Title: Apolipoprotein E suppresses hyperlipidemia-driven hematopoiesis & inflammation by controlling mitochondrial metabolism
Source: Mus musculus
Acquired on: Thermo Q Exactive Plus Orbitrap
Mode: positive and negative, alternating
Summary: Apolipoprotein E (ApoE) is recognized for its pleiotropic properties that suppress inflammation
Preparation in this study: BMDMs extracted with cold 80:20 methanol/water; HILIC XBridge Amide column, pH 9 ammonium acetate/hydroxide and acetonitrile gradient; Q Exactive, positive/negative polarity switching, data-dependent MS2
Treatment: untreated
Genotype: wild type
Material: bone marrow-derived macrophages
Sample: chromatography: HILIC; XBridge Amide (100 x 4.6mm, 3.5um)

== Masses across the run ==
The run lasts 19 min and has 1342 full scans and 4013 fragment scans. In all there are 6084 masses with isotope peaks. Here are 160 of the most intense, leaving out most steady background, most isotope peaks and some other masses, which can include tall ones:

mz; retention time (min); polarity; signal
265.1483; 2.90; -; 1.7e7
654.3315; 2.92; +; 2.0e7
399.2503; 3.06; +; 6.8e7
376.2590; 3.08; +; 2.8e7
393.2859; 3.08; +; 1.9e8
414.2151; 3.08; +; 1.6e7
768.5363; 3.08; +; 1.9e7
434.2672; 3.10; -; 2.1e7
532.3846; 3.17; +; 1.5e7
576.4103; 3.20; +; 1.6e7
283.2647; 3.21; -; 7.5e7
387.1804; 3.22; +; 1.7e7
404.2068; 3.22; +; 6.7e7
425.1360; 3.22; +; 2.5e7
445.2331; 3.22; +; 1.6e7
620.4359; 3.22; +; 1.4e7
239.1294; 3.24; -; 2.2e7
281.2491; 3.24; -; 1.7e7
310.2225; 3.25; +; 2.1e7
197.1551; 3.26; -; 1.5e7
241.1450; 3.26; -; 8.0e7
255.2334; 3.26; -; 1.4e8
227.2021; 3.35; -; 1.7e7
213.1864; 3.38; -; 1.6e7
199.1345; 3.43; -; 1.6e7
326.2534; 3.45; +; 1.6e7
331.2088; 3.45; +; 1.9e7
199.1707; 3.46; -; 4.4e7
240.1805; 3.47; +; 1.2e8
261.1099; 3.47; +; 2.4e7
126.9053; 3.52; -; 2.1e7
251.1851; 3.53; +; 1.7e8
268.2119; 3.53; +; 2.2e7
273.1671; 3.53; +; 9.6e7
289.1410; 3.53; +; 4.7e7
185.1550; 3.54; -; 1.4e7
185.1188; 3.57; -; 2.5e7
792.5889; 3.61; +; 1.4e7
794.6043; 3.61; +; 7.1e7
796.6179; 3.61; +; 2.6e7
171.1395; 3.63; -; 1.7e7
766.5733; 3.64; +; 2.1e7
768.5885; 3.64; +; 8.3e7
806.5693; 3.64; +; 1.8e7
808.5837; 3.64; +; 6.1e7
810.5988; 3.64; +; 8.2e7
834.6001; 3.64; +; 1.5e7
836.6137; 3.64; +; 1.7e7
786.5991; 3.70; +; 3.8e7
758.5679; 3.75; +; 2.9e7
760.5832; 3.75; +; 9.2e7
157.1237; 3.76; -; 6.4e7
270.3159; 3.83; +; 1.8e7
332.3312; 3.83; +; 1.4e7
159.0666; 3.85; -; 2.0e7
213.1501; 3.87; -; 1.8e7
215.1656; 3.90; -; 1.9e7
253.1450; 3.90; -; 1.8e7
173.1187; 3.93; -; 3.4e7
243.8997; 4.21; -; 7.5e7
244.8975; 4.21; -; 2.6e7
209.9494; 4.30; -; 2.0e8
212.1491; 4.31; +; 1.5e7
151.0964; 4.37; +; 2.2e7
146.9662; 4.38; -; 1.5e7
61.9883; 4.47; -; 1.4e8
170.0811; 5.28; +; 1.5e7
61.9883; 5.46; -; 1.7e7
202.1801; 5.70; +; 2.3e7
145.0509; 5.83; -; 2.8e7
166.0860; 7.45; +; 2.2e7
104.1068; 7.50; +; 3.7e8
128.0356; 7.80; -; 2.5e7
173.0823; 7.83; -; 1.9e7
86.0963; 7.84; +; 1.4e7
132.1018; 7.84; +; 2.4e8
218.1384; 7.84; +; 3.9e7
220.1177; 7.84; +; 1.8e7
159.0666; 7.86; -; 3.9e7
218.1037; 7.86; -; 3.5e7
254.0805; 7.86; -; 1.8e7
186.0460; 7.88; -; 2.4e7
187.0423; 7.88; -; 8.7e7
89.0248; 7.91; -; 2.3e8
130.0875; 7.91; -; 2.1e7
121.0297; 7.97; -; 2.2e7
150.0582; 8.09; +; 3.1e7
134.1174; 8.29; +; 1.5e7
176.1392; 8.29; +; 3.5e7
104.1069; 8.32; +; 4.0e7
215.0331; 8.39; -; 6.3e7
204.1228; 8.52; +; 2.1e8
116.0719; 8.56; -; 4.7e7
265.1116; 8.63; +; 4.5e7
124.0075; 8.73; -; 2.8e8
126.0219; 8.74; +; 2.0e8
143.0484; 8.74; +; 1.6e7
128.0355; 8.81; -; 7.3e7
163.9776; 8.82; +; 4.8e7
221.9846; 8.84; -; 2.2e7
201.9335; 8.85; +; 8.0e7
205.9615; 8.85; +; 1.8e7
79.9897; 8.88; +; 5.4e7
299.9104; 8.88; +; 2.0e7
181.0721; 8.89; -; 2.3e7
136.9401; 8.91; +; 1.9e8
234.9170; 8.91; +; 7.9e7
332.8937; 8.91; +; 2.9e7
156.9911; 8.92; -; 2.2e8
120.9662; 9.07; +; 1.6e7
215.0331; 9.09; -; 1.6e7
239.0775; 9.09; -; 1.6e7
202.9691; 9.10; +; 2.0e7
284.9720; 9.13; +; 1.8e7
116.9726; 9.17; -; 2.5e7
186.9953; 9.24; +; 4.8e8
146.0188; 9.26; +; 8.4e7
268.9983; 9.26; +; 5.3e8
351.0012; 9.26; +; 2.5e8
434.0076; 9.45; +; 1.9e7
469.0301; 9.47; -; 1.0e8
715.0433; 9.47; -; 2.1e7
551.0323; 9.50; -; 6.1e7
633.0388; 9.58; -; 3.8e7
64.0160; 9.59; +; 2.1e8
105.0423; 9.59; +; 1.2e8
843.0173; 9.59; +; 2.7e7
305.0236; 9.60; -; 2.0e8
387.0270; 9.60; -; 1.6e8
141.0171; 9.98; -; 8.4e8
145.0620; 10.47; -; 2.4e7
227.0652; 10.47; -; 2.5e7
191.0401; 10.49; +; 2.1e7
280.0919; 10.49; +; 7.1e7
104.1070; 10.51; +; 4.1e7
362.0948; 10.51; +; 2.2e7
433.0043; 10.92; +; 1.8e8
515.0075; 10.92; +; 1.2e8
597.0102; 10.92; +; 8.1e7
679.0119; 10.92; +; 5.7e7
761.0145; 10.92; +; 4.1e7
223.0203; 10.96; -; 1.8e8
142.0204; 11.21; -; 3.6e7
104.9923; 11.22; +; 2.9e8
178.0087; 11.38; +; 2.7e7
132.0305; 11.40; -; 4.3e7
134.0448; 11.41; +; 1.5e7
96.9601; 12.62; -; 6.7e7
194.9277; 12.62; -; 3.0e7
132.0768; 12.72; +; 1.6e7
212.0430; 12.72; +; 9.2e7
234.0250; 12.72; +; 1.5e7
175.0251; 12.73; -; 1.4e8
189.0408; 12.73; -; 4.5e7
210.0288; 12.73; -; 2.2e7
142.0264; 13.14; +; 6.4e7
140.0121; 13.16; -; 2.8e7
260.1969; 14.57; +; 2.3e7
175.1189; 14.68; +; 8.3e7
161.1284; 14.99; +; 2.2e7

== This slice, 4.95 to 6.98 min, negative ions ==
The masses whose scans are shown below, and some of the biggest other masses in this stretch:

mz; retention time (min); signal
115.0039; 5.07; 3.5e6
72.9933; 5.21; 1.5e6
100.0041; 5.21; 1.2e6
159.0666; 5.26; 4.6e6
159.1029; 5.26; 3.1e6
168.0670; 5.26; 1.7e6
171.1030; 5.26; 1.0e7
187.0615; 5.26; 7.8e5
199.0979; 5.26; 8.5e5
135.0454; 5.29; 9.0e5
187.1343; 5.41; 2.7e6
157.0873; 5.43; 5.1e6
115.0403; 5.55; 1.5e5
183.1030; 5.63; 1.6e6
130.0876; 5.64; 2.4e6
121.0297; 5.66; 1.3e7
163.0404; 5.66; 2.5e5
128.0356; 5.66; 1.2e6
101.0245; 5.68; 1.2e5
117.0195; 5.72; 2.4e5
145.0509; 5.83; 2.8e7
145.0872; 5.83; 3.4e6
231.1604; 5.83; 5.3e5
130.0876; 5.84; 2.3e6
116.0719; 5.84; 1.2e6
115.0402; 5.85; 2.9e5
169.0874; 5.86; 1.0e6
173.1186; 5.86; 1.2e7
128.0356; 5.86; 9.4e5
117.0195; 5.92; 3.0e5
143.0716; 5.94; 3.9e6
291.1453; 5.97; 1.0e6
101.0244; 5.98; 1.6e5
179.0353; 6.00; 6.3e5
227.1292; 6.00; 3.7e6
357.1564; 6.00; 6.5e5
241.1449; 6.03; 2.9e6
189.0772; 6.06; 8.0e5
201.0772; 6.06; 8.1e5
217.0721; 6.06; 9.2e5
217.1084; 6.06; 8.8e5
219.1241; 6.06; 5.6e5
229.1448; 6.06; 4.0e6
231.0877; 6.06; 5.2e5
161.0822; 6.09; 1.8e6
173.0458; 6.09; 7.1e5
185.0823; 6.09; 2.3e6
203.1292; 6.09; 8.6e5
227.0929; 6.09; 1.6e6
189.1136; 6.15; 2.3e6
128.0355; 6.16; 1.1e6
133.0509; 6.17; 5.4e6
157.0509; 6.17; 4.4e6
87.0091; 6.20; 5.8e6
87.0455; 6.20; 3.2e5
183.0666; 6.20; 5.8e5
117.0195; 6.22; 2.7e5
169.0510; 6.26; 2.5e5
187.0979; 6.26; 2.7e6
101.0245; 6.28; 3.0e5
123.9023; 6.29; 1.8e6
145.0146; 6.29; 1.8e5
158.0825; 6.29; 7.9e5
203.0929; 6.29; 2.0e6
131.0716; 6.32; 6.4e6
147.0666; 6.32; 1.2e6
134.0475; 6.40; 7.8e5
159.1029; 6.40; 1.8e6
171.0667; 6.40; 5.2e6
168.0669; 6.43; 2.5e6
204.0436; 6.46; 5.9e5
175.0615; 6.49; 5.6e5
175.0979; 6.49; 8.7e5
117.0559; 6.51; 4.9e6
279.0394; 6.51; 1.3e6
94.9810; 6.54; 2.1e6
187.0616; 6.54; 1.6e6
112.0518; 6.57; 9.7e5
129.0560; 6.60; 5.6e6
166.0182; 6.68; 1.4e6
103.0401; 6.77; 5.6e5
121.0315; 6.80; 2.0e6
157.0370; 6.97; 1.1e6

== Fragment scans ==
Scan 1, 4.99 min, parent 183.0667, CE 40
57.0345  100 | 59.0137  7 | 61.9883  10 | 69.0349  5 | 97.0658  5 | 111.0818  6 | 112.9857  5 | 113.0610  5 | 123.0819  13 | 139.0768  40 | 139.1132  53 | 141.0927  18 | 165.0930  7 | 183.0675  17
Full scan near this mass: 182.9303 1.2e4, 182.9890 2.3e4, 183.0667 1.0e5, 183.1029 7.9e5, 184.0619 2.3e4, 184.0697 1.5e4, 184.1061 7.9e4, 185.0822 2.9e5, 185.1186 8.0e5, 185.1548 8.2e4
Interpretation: Composition C9H11O4-; not identified further. (p = 0.97).
Assigned peaks:
  57.0345 = C3H5O-
  59.0137 = C2H3O2-
  69.0349 = C4H5O-
  97.0658 = C6H9O- (loss of C3H2O3)
  111.0818 = C7H11O- (loss of C2O3)
  113.0610 = C6H9O2- (loss of C3H2O2)
  139.0768 = C8H11O2- (loss of CO2)
  183.0675 = C9H11O4- precursor

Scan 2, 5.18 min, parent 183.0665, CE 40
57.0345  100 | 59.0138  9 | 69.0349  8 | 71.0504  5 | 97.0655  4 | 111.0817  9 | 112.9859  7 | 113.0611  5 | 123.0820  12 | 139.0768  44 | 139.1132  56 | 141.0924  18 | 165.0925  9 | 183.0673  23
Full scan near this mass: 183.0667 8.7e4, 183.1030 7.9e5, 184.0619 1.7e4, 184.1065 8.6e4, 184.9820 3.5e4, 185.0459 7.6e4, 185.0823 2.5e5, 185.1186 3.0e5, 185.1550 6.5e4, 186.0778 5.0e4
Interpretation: Composition C9H11O4-; not identified further. (p = 0.97).
Assigned peaks:
  57.0345 = C3H5O-
  59.0138 = C2H3O2-
  69.0349 = C4H5O-
  71.0504 = C4H7O-
  111.0817 = C7H11O- (loss of C2O3)
  113.0611 = C6H9O2- (loss of C3H2O2)
  139.0768 = C8H11O2- (loss of CO2)
  183.0673 = C9H11O4- precursor

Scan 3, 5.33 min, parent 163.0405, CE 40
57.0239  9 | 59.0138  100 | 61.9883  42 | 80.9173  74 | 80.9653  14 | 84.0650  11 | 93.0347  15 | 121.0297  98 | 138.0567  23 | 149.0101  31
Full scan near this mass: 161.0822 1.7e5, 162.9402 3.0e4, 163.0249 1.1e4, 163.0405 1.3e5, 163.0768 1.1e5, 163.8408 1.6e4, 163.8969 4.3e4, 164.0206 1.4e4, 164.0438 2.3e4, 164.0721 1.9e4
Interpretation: Composition C9H7O3-; not identified further. (p = 0.97).
Assigned peaks:
  59.0138 = C2H3O2-
  93.0347 = C6H5O- (loss of C3H2O2)
  121.0297 = C7H5O2- (loss of C2H2O)

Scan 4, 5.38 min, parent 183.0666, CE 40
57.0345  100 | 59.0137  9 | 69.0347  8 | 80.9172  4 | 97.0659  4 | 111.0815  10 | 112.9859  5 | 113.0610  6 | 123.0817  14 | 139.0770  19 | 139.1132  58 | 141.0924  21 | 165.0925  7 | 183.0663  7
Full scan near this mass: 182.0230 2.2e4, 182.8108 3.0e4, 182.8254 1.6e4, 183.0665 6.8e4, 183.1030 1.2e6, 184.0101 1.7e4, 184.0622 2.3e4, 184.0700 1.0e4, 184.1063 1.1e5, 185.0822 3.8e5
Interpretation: Composition C9H11O4-; not identified further. (p = 0.97).
Assigned peaks:
  57.0345 = C3H5O-
  59.0137 = C2H3O2-
  69.0347 = C4H5O-
  111.0815 = C7H11O- (loss of C2O3)
  113.0610 = C6H9O2- (loss of C3H2O2)
  139.0770 = C8H11O2- (loss of CO2)
  183.0663 = C9H11O4- precursor

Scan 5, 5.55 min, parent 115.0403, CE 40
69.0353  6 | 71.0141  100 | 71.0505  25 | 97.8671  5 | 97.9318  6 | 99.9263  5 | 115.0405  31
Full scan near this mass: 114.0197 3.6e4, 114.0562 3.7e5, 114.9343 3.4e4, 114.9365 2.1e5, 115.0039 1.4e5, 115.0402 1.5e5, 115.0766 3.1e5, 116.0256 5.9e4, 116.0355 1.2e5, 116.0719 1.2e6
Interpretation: Composition C5H7O3-; not identified further. (p = 1.00).
Assigned peaks:
  69.0353 = C4H5O- (loss of CH2O2)
  71.0141 = C3H3O2- (loss of C2H4O)
  71.0505 = C4H7O- (loss of CO2)
  115.0405 = C5H7O3- precursor

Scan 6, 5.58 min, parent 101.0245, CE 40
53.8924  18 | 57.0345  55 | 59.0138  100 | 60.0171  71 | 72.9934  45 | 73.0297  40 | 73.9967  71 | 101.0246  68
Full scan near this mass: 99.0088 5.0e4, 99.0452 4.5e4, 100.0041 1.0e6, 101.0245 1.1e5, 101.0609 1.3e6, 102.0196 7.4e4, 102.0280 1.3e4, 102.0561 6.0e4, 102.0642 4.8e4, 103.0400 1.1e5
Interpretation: Composition C4H5O3-; not identified further. (p = 0.97).
Assigned peaks:
  57.0345 = C3H5O- (loss of CO2)
  59.0138 = C2H3O2- (loss of C2H2O)
  72.9934 = C2HO3- (loss of C2H4)
  73.0297 = C3H5O2- (loss of CO)
  101.0246 = C4H5O3- precursor

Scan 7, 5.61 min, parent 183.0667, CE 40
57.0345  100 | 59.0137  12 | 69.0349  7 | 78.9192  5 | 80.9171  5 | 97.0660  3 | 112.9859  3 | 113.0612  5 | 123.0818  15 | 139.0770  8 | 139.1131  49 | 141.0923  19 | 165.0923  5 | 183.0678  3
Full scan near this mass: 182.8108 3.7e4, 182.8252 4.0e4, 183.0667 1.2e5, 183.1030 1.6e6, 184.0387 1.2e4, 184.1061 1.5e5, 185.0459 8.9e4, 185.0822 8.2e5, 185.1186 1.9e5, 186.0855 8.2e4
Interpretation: Composition C9H11O4-; not identified further. (p = 0.97).
Assigned peaks:
  57.0345 = C3H5O-
  59.0137 = C2H3O2-
  69.0349 = C4H5O-
  113.0612 = C6H9O2- (loss of C3H2O2)
  139.0770 = C8H11O2- (loss of CO2)
  183.0678 = C9H11O4- precursor

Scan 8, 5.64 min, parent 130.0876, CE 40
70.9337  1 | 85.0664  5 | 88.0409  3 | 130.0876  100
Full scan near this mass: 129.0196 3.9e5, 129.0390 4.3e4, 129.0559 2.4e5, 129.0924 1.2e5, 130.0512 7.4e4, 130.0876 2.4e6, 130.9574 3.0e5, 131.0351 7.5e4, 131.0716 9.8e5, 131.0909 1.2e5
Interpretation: Composition C6H12NO2-; not identified further. (p = 0.98).
Assigned peaks:
  85.0664 = C5H9O- (loss of CH3NO)
  88.0409 = C3H6NO2- (loss of C3H6)
  130.0876 = C6H12NO2- precursor

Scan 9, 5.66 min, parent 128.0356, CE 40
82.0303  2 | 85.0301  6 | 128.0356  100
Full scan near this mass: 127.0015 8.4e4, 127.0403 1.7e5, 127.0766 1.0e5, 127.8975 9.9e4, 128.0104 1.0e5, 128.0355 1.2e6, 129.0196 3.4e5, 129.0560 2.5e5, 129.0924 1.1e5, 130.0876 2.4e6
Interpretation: Composition C5H6NO3-; not identified further. (p = 1.00).
Assigned peaks:
  82.0303 = C4H4NO- (loss of CH2O2)
  85.0301 = C4H5O2- (loss of HNCO)
  128.0356 = C5H6NO3- precursor

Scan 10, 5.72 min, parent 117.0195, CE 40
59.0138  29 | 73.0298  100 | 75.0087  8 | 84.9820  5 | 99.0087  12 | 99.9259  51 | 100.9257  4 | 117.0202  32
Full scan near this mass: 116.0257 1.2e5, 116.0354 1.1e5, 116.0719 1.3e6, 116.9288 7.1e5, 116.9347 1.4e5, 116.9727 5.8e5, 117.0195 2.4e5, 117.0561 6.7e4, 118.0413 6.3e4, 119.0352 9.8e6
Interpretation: Composition C4H5O4-; not identified further. (p = 1.00).
Assigned peaks:
  59.0138 = C2H3O2- (loss of C2H2O2)
  73.0298 = C3H5O2- (loss of CO2)
  75.0087 = C2H3O3- (loss of C2H2O)
  99.0087 = C4H3O3- (loss of H2O)
  117.0202 = C4H5O4- precursor

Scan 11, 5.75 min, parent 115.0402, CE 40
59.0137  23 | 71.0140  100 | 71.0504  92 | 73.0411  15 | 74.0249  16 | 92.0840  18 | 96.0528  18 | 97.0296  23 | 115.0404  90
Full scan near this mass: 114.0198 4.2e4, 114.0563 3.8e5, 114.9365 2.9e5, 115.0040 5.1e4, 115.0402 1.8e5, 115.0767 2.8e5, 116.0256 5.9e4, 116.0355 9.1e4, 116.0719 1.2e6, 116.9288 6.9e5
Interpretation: Composition C5H7O3-; not identified further. (p = 1.00).
Assigned peaks:
  59.0137 = C2H3O2- (loss of C3H4O)
  71.0140 = C3H3O2- (loss of C2H4O)
  71.0504 = C4H7O- (loss of CO2)
  97.0296 = C5H5O2- (loss of H2O)
  115.0404 = C5H7O3- precursor

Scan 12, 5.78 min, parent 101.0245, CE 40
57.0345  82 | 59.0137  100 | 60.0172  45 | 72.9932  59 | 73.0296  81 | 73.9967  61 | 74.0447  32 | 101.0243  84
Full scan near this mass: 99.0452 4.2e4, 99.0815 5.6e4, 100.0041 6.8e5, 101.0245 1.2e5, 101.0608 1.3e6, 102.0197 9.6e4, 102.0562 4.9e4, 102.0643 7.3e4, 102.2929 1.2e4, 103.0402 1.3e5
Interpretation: Composition C4H5O3-; not identified further. (p = 0.97).
Assigned peaks:
  57.0345 = C3H5O- (loss of CO2)
  59.0137 = C2H3O2- (loss of C2H2O)
  72.9932 = C2HO3- (loss of C2H4)
  73.0296 = C3H5O2- (loss of CO)
  101.0243 = C4H5O3- precursor

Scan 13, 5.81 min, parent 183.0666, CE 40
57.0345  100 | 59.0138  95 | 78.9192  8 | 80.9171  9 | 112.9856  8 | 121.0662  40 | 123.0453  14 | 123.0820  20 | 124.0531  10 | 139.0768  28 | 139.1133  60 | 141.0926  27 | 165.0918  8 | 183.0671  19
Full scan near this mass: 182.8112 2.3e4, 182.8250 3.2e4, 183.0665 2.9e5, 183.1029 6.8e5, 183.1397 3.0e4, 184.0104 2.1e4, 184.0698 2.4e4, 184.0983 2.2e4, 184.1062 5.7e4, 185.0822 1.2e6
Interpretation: Composition C9H11O4-; not identified further. (p = 0.99).
Assigned peaks:
  57.0345 = C3H5O-
  59.0138 = C2H3O2-
  121.0662 = C8H9O- (loss of CH2O3)
  123.0453 = C7H7O2- (loss of C2H4O2)
  124.0531 = C7H8O2-•
  139.0768 = C8H11O2- (loss of CO2)
  183.0671 = C9H11O4- precursor

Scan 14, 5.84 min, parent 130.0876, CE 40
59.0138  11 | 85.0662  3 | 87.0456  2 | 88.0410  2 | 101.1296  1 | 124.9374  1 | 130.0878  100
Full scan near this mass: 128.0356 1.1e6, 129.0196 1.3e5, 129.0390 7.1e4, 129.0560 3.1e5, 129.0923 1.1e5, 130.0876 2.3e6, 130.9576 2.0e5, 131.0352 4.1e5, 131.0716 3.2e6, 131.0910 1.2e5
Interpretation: Composition C6H12NO2-; not identified further. (p = 1.00).
Assigned peaks:
  59.0138 = C2H3O2- (loss of C4H9N)
  85.0662 = C5H9O- (loss of CH3NO)
  87.0456 = C4H7O2- (loss of C2H5N)
  88.0410 = C3H6NO2- (loss of C3H6)
  130.0878 = C6H12NO2- precursor

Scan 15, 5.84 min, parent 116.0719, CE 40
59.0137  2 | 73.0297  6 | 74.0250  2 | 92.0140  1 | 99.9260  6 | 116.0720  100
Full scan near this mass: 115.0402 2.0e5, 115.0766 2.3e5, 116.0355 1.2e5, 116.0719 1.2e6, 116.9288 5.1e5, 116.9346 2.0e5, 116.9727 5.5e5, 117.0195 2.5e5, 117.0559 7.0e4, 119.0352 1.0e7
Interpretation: Composition C5H10NO2-; not identified further. (p = 0.98). Likely class: Carboxylic acids and derivatives.
Assigned peaks:
  59.0137 = C2H3O2- (loss of C3H7N)
  73.0297 = C3H5O2- (loss of C2H5N)
  74.0250 = C2H4NO2- (loss of C3H6)
  116.0720 = C5H10NO2- precursor

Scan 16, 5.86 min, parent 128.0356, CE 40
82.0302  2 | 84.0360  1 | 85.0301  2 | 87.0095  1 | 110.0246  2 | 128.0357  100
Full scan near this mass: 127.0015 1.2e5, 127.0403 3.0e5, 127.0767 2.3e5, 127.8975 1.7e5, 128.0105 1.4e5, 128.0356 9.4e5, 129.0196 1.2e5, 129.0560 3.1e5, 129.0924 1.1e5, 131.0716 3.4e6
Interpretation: Composition C5H6NO3-; not identified further. (p = 0.99).
Assigned peaks:
  82.0302 = C4H4NO- (loss of CH2O2)
  85.0301 = C4H5O2- (loss of HNCO)
  87.0095 = C3H3O3- (loss of C2H3N)
  110.0246 = C5H4NO2- (loss of H2O)
  128.0357 = C5H6NO3- precursor

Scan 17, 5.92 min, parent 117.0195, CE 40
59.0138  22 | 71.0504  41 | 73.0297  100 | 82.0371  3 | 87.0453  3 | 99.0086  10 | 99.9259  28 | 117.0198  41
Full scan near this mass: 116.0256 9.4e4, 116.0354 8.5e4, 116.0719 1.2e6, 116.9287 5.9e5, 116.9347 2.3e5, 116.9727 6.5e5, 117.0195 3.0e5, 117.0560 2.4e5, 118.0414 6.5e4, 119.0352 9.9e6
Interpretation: Composition C4H5O4-; not identified further. (p = 1.00).
Assigned peaks:
  59.0138 = C2H3O2- (loss of C2H2O2)
  73.0297 = C3H5O2- (loss of CO2)
  99.0086 = C4H3O3- (loss of H2O)
  117.0198 = C4H5O4- precursor

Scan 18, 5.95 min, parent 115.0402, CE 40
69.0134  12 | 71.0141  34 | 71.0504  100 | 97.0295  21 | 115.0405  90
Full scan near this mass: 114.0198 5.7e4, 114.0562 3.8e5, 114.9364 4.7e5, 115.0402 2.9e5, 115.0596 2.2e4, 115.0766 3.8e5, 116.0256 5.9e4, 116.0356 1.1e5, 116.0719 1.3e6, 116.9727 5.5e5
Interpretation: Composition C5H7O3-; not identified further. (p = 1.00).
Assigned peaks:
  71.0141 = C3H3O2- (loss of C2H4O)
  71.0504 = C4H7O- (loss of CO2)
  97.0295 = C5H5O2- (loss of H2O)
  115.0405 = C5H7O3- precursor

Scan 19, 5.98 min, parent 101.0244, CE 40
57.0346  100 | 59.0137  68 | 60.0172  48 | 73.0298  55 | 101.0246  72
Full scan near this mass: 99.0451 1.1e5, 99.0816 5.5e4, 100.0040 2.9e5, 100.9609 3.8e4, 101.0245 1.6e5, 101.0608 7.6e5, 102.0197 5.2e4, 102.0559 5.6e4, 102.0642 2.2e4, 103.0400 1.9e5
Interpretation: Composition C4H5O3-; not identified further. (p = 1.00).
Assigned peaks:
  57.0346 = C3H5O- (loss of CO2)
  59.0137 = C2H3O2- (loss of C2H2O)
  73.0298 = C3H5O2- (loss of CO)
  101.0246 = C4H5O3- precursor

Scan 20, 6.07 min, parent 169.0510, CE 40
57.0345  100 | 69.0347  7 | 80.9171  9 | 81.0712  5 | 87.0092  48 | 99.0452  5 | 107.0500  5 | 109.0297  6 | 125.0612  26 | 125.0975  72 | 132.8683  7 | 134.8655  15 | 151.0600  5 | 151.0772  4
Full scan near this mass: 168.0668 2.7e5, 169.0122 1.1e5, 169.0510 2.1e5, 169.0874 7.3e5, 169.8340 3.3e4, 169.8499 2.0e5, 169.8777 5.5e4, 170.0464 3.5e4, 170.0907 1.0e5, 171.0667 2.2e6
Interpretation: Tentative composition C8H9O4-. (p = 0.51) The spectrum may be mixed.
Assigned peaks:
  57.0345 = C3H5O-
  69.0347 = C4H5O-
  81.0712 = C6H9- (loss of C2O4)
  87.0092 = C3H3O3- (loss of C5H6O)
  99.0452 = C5H7O2- (loss of C3H2O2)
  107.0500 = C7H7O- (loss of CH2O3)
  109.0297 = C6H5O2- (loss of C2H4O2)
  125.0612 = C7H9O2- (loss of CO2)

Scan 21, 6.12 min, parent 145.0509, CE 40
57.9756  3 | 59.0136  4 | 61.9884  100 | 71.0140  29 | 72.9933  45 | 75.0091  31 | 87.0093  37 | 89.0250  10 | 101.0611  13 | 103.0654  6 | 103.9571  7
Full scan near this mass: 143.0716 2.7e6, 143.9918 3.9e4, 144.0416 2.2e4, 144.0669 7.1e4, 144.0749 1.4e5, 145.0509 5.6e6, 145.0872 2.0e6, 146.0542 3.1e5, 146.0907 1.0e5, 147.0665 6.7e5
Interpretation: Composition C6H9O4-; not identified further. (p = 0.98).
Assigned peaks:
  59.0136 = C2H3O2- (loss of C4H6O2)
  71.0140 = C3H3O2- (loss of C3H6O2)
  72.9933 = C2HO3- (loss of C4H8O)
  75.0091 = C2H3O3- (loss of C4H6O)
  87.0093 = C3H3O3- (loss of C3H6O)
  89.0250 = C3H5O3- (loss of C3H4O)
  101.0611 = C5H9O2- (loss of CO2)

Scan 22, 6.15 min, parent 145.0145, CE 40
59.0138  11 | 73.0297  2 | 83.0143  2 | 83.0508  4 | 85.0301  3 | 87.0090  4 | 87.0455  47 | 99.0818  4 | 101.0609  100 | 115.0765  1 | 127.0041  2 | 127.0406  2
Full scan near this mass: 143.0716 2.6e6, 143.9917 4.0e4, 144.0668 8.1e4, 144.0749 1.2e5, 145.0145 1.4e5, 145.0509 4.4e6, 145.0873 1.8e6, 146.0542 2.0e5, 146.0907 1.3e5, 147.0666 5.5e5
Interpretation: Composition C5H5O5-; not identified further. Much of the strong signal is not assigned to this ion. The spectrum may be mixed.

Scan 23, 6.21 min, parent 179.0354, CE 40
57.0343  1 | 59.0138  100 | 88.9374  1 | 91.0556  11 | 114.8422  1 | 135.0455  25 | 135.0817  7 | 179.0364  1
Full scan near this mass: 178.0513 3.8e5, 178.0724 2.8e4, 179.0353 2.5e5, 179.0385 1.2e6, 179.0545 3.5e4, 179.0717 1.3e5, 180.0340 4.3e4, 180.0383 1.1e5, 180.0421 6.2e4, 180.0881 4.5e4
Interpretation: Small ions: 91.0556 C7H7-, 59.0138 C2H3O2-. The spectrum may be mixed.

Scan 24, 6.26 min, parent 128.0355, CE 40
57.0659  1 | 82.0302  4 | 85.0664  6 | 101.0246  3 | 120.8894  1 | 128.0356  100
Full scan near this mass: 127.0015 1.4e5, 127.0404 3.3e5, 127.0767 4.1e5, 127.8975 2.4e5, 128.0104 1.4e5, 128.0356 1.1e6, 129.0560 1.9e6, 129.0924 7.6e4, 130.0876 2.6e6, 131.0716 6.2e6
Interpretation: Composition C5H6NO3-; not identified further.

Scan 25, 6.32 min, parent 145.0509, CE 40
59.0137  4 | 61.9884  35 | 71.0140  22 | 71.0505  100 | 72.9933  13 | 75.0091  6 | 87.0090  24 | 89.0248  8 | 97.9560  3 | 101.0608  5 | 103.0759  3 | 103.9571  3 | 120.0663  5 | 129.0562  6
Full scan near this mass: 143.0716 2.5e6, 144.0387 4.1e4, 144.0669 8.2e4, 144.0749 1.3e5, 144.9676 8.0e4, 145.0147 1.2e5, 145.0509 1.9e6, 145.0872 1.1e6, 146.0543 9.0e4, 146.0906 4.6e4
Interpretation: Composition C6H9O4-; not identified further. (p = 1.00).
Assigned peaks:
  71.0140 = C3H3O2- (loss of C3H6O2)
  71.0505 = C4H7O- (loss of C2H2O3)
  72.9933 = C2HO3- (loss of C4H8O)
  75.0091 = C2H3O3- (loss of C4H6O)
  87.0090 = C3H3O3- (loss of C3H6O)
  89.0248 = C3H5O3- (loss of C3H4O)
  101.0608 = C5H9O2- (loss of CO2)

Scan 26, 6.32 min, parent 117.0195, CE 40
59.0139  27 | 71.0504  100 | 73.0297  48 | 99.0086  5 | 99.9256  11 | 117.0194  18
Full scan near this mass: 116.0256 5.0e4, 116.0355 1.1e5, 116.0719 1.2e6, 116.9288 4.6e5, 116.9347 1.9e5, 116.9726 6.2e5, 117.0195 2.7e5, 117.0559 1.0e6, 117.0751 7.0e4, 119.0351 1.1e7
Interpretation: Composition C4H5O4-; not identified further. The spectrum may be mixed.

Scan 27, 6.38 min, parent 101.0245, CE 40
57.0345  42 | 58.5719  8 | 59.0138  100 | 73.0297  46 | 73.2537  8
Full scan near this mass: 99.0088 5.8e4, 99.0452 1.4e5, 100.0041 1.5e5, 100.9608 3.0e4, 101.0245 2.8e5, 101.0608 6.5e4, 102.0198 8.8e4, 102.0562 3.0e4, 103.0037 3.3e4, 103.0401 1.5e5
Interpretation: Composition C4H5O3-; not identified further. (p = 1.00).
Assigned peaks:
  57.0345 = C3H5O- (loss of CO2)
  59.0138 = C2H3O2- (loss of C2H2O)
  73.0297 = C3H5O2- (loss of CO)

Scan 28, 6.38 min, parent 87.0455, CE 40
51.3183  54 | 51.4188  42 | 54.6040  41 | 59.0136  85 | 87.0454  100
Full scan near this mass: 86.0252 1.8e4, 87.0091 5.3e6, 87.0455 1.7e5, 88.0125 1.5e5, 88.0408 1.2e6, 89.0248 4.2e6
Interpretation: Tentative composition C4H7O2-. May be an in-source fragment. The spectrum may be mixed.

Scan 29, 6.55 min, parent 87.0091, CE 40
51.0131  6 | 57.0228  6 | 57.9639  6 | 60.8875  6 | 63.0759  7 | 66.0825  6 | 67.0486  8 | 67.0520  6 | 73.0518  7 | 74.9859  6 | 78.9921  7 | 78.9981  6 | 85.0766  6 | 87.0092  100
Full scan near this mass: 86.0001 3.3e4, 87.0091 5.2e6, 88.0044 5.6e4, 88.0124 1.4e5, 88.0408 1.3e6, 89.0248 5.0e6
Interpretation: Tentative composition C3H3O3-. This scan alone may not settle the call.

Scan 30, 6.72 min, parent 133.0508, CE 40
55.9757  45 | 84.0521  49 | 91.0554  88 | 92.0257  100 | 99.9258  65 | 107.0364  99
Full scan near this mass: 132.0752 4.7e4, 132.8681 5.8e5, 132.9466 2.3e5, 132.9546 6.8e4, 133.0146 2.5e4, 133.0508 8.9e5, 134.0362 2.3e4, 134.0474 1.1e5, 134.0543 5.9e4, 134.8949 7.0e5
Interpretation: Tentative composition C5H9O4-. This scan alone may not settle the call. Much of the strong signal is not assigned to this ion. The spectrum may be mixed.

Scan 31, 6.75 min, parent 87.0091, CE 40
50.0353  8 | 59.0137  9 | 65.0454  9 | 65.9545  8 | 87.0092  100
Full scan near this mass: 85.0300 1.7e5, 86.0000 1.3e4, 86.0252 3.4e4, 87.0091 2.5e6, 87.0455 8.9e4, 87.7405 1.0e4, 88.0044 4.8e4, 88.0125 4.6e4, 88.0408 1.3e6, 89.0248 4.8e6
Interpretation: Likely formula C3H4O3 ([M-H]-, ion C3H3O3-).

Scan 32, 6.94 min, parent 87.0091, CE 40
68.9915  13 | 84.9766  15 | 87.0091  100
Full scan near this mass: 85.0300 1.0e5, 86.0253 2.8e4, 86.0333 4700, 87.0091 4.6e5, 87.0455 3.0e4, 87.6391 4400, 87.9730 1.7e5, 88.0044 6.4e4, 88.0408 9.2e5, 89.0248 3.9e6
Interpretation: Tentative composition C3H3O3-. This scan alone may not settle the call.

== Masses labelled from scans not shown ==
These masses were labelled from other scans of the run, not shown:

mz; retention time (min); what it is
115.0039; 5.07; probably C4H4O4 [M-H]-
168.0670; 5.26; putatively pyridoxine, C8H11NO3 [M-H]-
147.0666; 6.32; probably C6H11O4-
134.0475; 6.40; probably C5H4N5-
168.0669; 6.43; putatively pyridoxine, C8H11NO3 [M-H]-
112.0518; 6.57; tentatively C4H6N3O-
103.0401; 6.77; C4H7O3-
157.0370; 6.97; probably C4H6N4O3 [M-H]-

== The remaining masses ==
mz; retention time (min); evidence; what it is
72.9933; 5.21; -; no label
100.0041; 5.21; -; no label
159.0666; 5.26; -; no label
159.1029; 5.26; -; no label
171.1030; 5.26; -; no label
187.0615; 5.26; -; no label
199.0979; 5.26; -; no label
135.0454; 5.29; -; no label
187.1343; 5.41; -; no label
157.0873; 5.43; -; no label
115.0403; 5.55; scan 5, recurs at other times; C5H7O3- (perhaps background, or a peak's tail)
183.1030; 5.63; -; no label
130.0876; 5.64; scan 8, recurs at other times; C6H12NO2- (perhaps background, or a peak's tail)
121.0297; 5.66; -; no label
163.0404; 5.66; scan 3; C9H7O3-
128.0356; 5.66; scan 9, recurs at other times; C5H6NO3- (perhaps background, or a peak's tail)
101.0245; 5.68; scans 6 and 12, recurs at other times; C4H5O3- (perhaps background, or a peak's tail)
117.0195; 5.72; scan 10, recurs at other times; C4H5O4- (perhaps background, or a peak's tail)
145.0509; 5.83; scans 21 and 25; C6H9O4-
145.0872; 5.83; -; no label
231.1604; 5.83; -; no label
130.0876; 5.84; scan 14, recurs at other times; C6H12NO2- (perhaps background, or a peak's tail)
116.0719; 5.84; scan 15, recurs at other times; C5H10NO2- (perhaps background, or a peak's tail)
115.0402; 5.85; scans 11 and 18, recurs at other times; C5H7O3- (perhaps background, or a peak's tail)
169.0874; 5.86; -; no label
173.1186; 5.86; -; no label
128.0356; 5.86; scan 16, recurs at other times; C5H6NO3- (perhaps background, or a peak's tail)
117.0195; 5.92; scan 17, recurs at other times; C4H5O4- (perhaps background, or a peak's tail)
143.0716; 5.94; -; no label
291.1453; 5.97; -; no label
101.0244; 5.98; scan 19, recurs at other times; C4H5O3- (perhaps background, or a peak's tail)
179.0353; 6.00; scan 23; no label
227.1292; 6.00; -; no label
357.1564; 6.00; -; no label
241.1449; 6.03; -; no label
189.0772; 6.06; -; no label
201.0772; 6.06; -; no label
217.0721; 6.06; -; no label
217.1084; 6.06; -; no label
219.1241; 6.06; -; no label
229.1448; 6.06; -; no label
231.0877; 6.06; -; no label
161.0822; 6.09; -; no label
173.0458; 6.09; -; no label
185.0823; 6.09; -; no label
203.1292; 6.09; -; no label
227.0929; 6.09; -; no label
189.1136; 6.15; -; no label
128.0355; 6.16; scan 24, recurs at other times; probably C5H6NO3- (perhaps background, or a peak's tail)
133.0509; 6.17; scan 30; tentatively C5H9O4- (the spectrum may be mixed)
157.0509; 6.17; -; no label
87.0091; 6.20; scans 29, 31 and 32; probably C3H4O3 [M-H]-
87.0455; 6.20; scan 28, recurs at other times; tentatively C4H7O2- (the spectrum may be mixed) (perhaps background, or a peak's tail)
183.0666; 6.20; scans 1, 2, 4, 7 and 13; C9H11O4-
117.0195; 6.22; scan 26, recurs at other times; probably C4H5O4- (the spectrum may be mixed) (perhaps background, or a peak's tail)
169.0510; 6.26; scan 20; tentatively C8H9O4- (the spectrum may be mixed)
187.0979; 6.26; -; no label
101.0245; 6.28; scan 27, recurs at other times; C4H5O3- (perhaps background, or a peak's tail)
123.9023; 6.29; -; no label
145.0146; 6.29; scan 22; probably C5H5O5- (the spectrum may be mixed)
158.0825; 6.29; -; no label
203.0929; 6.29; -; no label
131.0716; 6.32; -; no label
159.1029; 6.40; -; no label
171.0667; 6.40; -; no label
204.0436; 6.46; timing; probably [M+Cl]- of the molecule that gives 168.0669 (putatively pyridoxine)
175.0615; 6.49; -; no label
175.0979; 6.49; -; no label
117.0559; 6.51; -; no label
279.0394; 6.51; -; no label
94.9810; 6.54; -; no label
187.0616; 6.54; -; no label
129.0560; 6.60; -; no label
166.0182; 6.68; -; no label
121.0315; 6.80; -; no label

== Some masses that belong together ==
- At 6.43 min, 2 masses probably come from one molecule, putatively pyridoxine (C8H11NO3): 168.0669 [M-H]- and 204.0436 [M+Cl]-.